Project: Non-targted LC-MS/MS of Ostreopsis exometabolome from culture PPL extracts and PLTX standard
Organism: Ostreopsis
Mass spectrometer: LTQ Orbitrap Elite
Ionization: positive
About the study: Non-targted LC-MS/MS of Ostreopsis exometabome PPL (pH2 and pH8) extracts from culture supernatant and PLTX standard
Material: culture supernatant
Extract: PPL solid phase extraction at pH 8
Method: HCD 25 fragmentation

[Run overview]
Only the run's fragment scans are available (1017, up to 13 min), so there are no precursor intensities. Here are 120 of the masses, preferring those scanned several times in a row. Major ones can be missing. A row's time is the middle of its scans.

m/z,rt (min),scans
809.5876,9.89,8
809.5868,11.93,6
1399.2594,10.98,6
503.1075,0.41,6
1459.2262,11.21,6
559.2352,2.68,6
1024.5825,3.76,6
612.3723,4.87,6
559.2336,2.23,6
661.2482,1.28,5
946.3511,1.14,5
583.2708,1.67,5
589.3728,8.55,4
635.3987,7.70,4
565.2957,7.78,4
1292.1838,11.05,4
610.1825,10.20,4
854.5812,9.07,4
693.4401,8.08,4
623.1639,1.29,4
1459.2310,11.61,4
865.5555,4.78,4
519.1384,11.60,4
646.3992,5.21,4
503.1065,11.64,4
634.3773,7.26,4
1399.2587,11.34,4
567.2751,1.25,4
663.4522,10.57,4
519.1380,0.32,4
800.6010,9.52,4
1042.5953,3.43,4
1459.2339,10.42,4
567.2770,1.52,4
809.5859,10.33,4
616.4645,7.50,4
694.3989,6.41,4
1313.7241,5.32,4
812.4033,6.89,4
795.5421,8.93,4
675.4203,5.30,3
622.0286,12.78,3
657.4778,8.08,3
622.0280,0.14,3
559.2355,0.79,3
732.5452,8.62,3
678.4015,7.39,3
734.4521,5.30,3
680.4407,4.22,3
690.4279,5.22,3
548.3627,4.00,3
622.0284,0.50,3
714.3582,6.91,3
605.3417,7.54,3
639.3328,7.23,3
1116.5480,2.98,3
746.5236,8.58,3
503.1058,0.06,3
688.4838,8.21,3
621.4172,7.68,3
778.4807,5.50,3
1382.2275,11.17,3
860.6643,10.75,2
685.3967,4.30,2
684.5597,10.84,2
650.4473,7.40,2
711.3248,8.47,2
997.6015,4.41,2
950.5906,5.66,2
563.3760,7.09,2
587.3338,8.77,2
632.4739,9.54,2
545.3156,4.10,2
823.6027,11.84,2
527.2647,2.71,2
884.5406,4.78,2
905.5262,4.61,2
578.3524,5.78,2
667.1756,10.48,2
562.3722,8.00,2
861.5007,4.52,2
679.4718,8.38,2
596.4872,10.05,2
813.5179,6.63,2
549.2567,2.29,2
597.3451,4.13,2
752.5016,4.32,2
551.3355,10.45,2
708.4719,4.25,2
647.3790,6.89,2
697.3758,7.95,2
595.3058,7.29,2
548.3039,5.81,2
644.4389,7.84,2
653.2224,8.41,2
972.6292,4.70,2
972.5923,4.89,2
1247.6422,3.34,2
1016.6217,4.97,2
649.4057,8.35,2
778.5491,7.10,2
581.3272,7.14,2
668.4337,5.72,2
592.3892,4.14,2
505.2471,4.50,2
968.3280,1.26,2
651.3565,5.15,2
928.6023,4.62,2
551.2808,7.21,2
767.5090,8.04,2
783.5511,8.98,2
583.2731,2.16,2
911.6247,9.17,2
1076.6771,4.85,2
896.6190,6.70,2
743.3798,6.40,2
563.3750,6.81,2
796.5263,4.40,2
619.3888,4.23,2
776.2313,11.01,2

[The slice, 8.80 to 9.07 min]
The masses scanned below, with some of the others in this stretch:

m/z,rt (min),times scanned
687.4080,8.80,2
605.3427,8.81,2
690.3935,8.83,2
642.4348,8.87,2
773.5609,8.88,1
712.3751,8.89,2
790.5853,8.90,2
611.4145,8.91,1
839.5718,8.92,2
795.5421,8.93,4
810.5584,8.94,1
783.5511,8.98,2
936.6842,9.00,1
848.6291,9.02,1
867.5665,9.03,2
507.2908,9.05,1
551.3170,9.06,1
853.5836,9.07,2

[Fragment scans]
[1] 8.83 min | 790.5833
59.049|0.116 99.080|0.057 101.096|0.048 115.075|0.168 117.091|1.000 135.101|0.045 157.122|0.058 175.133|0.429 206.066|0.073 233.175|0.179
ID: Likely CC(O)COC(C)COC(C)COC(C)COC(C)COC(C)COC(C)COC(C)COC(C)COC(C)COC(C)COC(C)COC(C)CO (C39H80O14, [M+NH4]+).
Ranked candidates for C39H80O14 [M+NH4]+:
CC(O)COC(C)COC(C)COC(C)COC(C)COC(C)COC(C)COC(C)COC(C)COC(C)COC(C)COC(C)COC(C)CO, p=0.74
not listed, p=0.26

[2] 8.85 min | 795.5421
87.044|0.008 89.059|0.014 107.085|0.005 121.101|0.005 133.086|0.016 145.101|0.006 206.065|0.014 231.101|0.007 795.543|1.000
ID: Elutes with scan 1, and together they fit one molecule, C39H80O14, as [M+NH4]+ there and [M+Na]+ here. Tentatively CC(O)COC(C)COC(C)COC(C)COC(C)COC(C)COC(C)COC(C)COC(C)COC(C)COC(C)COC(C)COC(C)CO (C39H80O14, [M+Na]+). Another ion of the same compound would help confirm this.

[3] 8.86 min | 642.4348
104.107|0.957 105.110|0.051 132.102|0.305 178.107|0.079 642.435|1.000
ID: Tentative composition C38H60NO7+.
Ranked candidates for C38H59NO7 [M+H]+:
CCC=CCC=CCC=CCC=CCC=CCC=CCC=CCC=CCCC(=O)OCC(O)COC(OCC[N+](C)(C)C)C(=O)[O-] (in silico), p=0.14
not listed, p=0.86

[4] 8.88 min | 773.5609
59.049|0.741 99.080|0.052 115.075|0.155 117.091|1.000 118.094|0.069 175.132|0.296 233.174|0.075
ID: Appears at about the same time as scan 1, and together they fit one molecule, C39H80O14, as [M+NH4]+ there and [M+H]+ here. Likely CC(O)COC(C)COC(C)COC(C)COC(C)COC(C)COC(C)COC(C)COC(C)COC(C)COC(C)COC(C)COC(C)CO (C39H80O14, [M+H]+).
Ranked candidates for C39H80O14 [M+H]+:
CC(O)COC(C)COC(C)COC(C)COC(C)COC(C)COC(C)COC(C)COC(C)COC(C)COC(C)COC(C)COC(C)CO, p=0.74
not listed, p=0.26

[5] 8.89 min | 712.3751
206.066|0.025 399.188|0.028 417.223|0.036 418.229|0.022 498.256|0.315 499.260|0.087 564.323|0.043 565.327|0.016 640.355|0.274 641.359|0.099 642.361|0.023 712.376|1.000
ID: Likely formula C36H55N3O10 ([M+Na]+, ion C36H55N3NaO10+). A better scan would help confirm this.

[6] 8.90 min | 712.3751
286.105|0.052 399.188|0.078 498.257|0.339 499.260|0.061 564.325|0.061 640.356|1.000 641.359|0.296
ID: Tentative composition C36H55N3NaO10+. A better scan would help confirm this.

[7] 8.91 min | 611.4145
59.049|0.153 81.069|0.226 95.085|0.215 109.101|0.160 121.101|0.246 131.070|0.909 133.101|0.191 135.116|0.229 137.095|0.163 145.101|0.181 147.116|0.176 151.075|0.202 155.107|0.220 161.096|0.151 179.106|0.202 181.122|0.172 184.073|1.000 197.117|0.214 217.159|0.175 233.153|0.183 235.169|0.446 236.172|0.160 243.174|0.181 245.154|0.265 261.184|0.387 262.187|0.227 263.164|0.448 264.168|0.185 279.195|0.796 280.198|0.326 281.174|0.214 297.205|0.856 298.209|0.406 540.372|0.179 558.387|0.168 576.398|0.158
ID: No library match. Formula: undetermined. Fragments with one fitting formula: 155.107 C9H15O2+, 135.116 C10H15+, 121.101 C9H13+, 95.085 C7H11+, 81.069 C6H9+.

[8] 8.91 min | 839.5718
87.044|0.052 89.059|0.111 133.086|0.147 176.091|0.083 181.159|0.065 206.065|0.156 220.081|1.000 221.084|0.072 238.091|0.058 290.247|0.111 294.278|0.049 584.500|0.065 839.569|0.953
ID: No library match. Formula: undetermined. Fragments with one fitting formula: 89.059 C4H9O2+, 87.044 C4H7O2+.

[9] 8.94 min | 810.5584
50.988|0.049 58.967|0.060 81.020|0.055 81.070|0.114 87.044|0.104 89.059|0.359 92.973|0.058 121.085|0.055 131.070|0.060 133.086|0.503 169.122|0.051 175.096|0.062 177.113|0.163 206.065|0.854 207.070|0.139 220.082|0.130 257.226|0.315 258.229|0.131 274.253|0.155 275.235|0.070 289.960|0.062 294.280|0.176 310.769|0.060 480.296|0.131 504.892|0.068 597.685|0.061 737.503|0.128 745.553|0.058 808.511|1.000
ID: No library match. Formula: undetermined. Fragments with one fitting formula: 89.059 C4H9O2+, 87.044 C4H7O2+, 81.070 C6H9+. Possible markers: 89.059 (polyethylene glycol unit).

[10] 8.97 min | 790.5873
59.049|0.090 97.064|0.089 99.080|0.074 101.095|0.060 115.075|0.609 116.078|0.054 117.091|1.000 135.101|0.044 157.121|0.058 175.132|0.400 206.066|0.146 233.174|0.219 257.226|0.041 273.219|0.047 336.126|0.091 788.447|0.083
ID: Likely CC(O)COC(C)COC(C)COC(C)COC(C)COC(C)COC(C)COC(C)COC(C)COC(C)COC(C)COC(C)COC(C)CO (C39H80O14, [M+NH4]+). Likely class: Organooxygen compounds.
Ranked candidates for C39H80O14 [M+NH4]+:
CC(O)COC(C)COC(C)COC(C)COC(C)COC(C)COC(C)COC(C)COC(C)COC(C)COC(C)COC(C)COC(C)CO, p=0.72
not listed, p=0.28

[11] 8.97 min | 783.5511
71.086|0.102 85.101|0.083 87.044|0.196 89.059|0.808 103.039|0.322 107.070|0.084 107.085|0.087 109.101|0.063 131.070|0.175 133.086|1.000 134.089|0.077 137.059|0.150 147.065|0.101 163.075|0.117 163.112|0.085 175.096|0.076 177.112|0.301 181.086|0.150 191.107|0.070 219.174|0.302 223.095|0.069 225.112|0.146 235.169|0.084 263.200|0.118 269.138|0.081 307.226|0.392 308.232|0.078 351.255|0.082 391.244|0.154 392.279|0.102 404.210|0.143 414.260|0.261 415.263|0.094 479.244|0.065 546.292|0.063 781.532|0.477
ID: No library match. Formula: undetermined. Fragments with one fitting formula: 131.070 C6H11O3+, 103.039 C4H7O3+, 89.059 C4H9O2+, 87.044 C4H7O2+, 71.086 C5H11+. Possible markers: 89.059 (polyethylene glycol unit).

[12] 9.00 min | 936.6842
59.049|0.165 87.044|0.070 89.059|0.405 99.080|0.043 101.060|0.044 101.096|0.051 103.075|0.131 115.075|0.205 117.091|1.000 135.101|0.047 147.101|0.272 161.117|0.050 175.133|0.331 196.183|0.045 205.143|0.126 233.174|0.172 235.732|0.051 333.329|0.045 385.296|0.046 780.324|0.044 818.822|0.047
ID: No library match. Formula: undetermined. Fragments with one fitting formula: 147.101 C7H15O3+, 117.091 C6H13O2+, 103.075 C5H11O2+, 89.059 C4H9O2+, 59.049 C3H7O+. Possible markers: 89.059 (polyethylene glycol unit).

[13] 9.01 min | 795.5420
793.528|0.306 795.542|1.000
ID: Appears at about the same time as scan 1, and together they fit one molecule, C39H80O14, as [M+NH4]+ there and [M+Na]+ here. So this ion is probably C39H80NaO14+.

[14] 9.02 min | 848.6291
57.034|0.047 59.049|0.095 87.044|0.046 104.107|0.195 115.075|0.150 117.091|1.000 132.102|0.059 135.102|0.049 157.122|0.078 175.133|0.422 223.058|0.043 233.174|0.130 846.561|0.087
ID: Likely CC(O)COC(C)COC(C)COC(C)COC(C)COC(C)COC(C)COC(C)COC(C)COC(C)COC(C)COC(C)COC(C)COC(C)CO (C42H86O15, [M+NH4]+).
Ranked candidates for C42H86O15 [M+NH4]+:
CC(O)COC(C)COC(C)COC(C)COC(C)COC(C)COC(C)COC(C)COC(C)COC(C)COC(C)COC(C)COC(C)COC(C)CO, p=0.74
not listed, p=0.26

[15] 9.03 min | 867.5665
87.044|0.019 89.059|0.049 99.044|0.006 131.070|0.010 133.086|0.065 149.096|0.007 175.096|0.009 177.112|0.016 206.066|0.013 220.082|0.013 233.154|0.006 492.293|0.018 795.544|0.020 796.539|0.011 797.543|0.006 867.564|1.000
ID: Tentative composition C44H83O16+. Another ion of the same compound would help confirm this.

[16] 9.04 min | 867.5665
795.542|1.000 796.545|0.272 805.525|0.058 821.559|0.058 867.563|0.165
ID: Tentative composition C44H83O16+. Another ion of the same compound would help confirm this.

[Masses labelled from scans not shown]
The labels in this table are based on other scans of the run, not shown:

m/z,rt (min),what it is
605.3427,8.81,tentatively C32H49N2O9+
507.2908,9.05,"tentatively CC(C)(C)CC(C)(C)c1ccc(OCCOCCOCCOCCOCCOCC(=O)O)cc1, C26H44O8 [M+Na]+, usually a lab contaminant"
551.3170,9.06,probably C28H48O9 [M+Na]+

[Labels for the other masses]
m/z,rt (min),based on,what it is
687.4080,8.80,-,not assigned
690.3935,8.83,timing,probably [M+H]+ of the molecule that gives 712.3751 (C36H55N3O10)
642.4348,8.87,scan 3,tentatively C38H60NO7+
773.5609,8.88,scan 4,"likely CC(O)COC(C)COC(C)COC(C)COC(C)COC(C)COC(C)COC(C)COC(C)COC(C)COC(C)COC(C)COC(C)CO, C39H80O14 [M+H]+, usually a lab contaminant"
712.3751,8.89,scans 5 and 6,probably C36H55N3O10 [M+Na]+
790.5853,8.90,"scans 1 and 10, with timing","probably [M+NH4]+ of the molecule that gives 773.5609 (C39H80O14), usually a lab contaminant"
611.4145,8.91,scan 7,not assigned
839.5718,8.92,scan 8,not assigned
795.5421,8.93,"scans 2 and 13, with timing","probably [M+Na]+ of the molecule that gives 773.5609 (C39H80O14), usually a lab contaminant"
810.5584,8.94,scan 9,not assigned
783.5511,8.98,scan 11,not assigned
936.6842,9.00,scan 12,not assigned
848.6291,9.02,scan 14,"likely CC(O)COC(C)COC(C)COC(C)COC(C)COC(C)COC(C)COC(C)COC(C)COC(C)COC(C)COC(C)COC(C)COC(C)CO, C42H86O15 [M+NH4]+, usually a lab contaminant"
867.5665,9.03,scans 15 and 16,tentatively C44H83O16+
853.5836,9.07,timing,"probably [M+Na]+ of the molecule that gives 848.6291 (C42H86O15), usually a lab contaminant"

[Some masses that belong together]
- At 8.88 min, 3 masses probably come from one molecule, likely CC(O)COC(C)COC(C)COC(C)COC(C)COC(C)COC(C)COC(C)COC(C)COC(C)COC(C)COC(C)COC(C)CO (C39H80O14), usually a lab contaminant: 773.5609 [M+H]+, 795.5421 [M+Na]+ and 790.5853 [M+NH4]+.
- At 8.89 min, 2 masses probably come from one molecule, C36H55N3O10: 712.3751 [M+Na]+ and 690.3935 [M+H]+.
- At 9.02 min, 2 masses probably come from one molecule, likely CC(O)COC(C)COC(C)COC(C)COC(C)COC(C)COC(C)COC(C)COC(C)COC(C)COC(C)COC(C)COC(C)COC(C)CO (C42H86O15), usually a lab contaminant: 848.6291 [M+NH4]+ and 853.5836 [M+Na]+.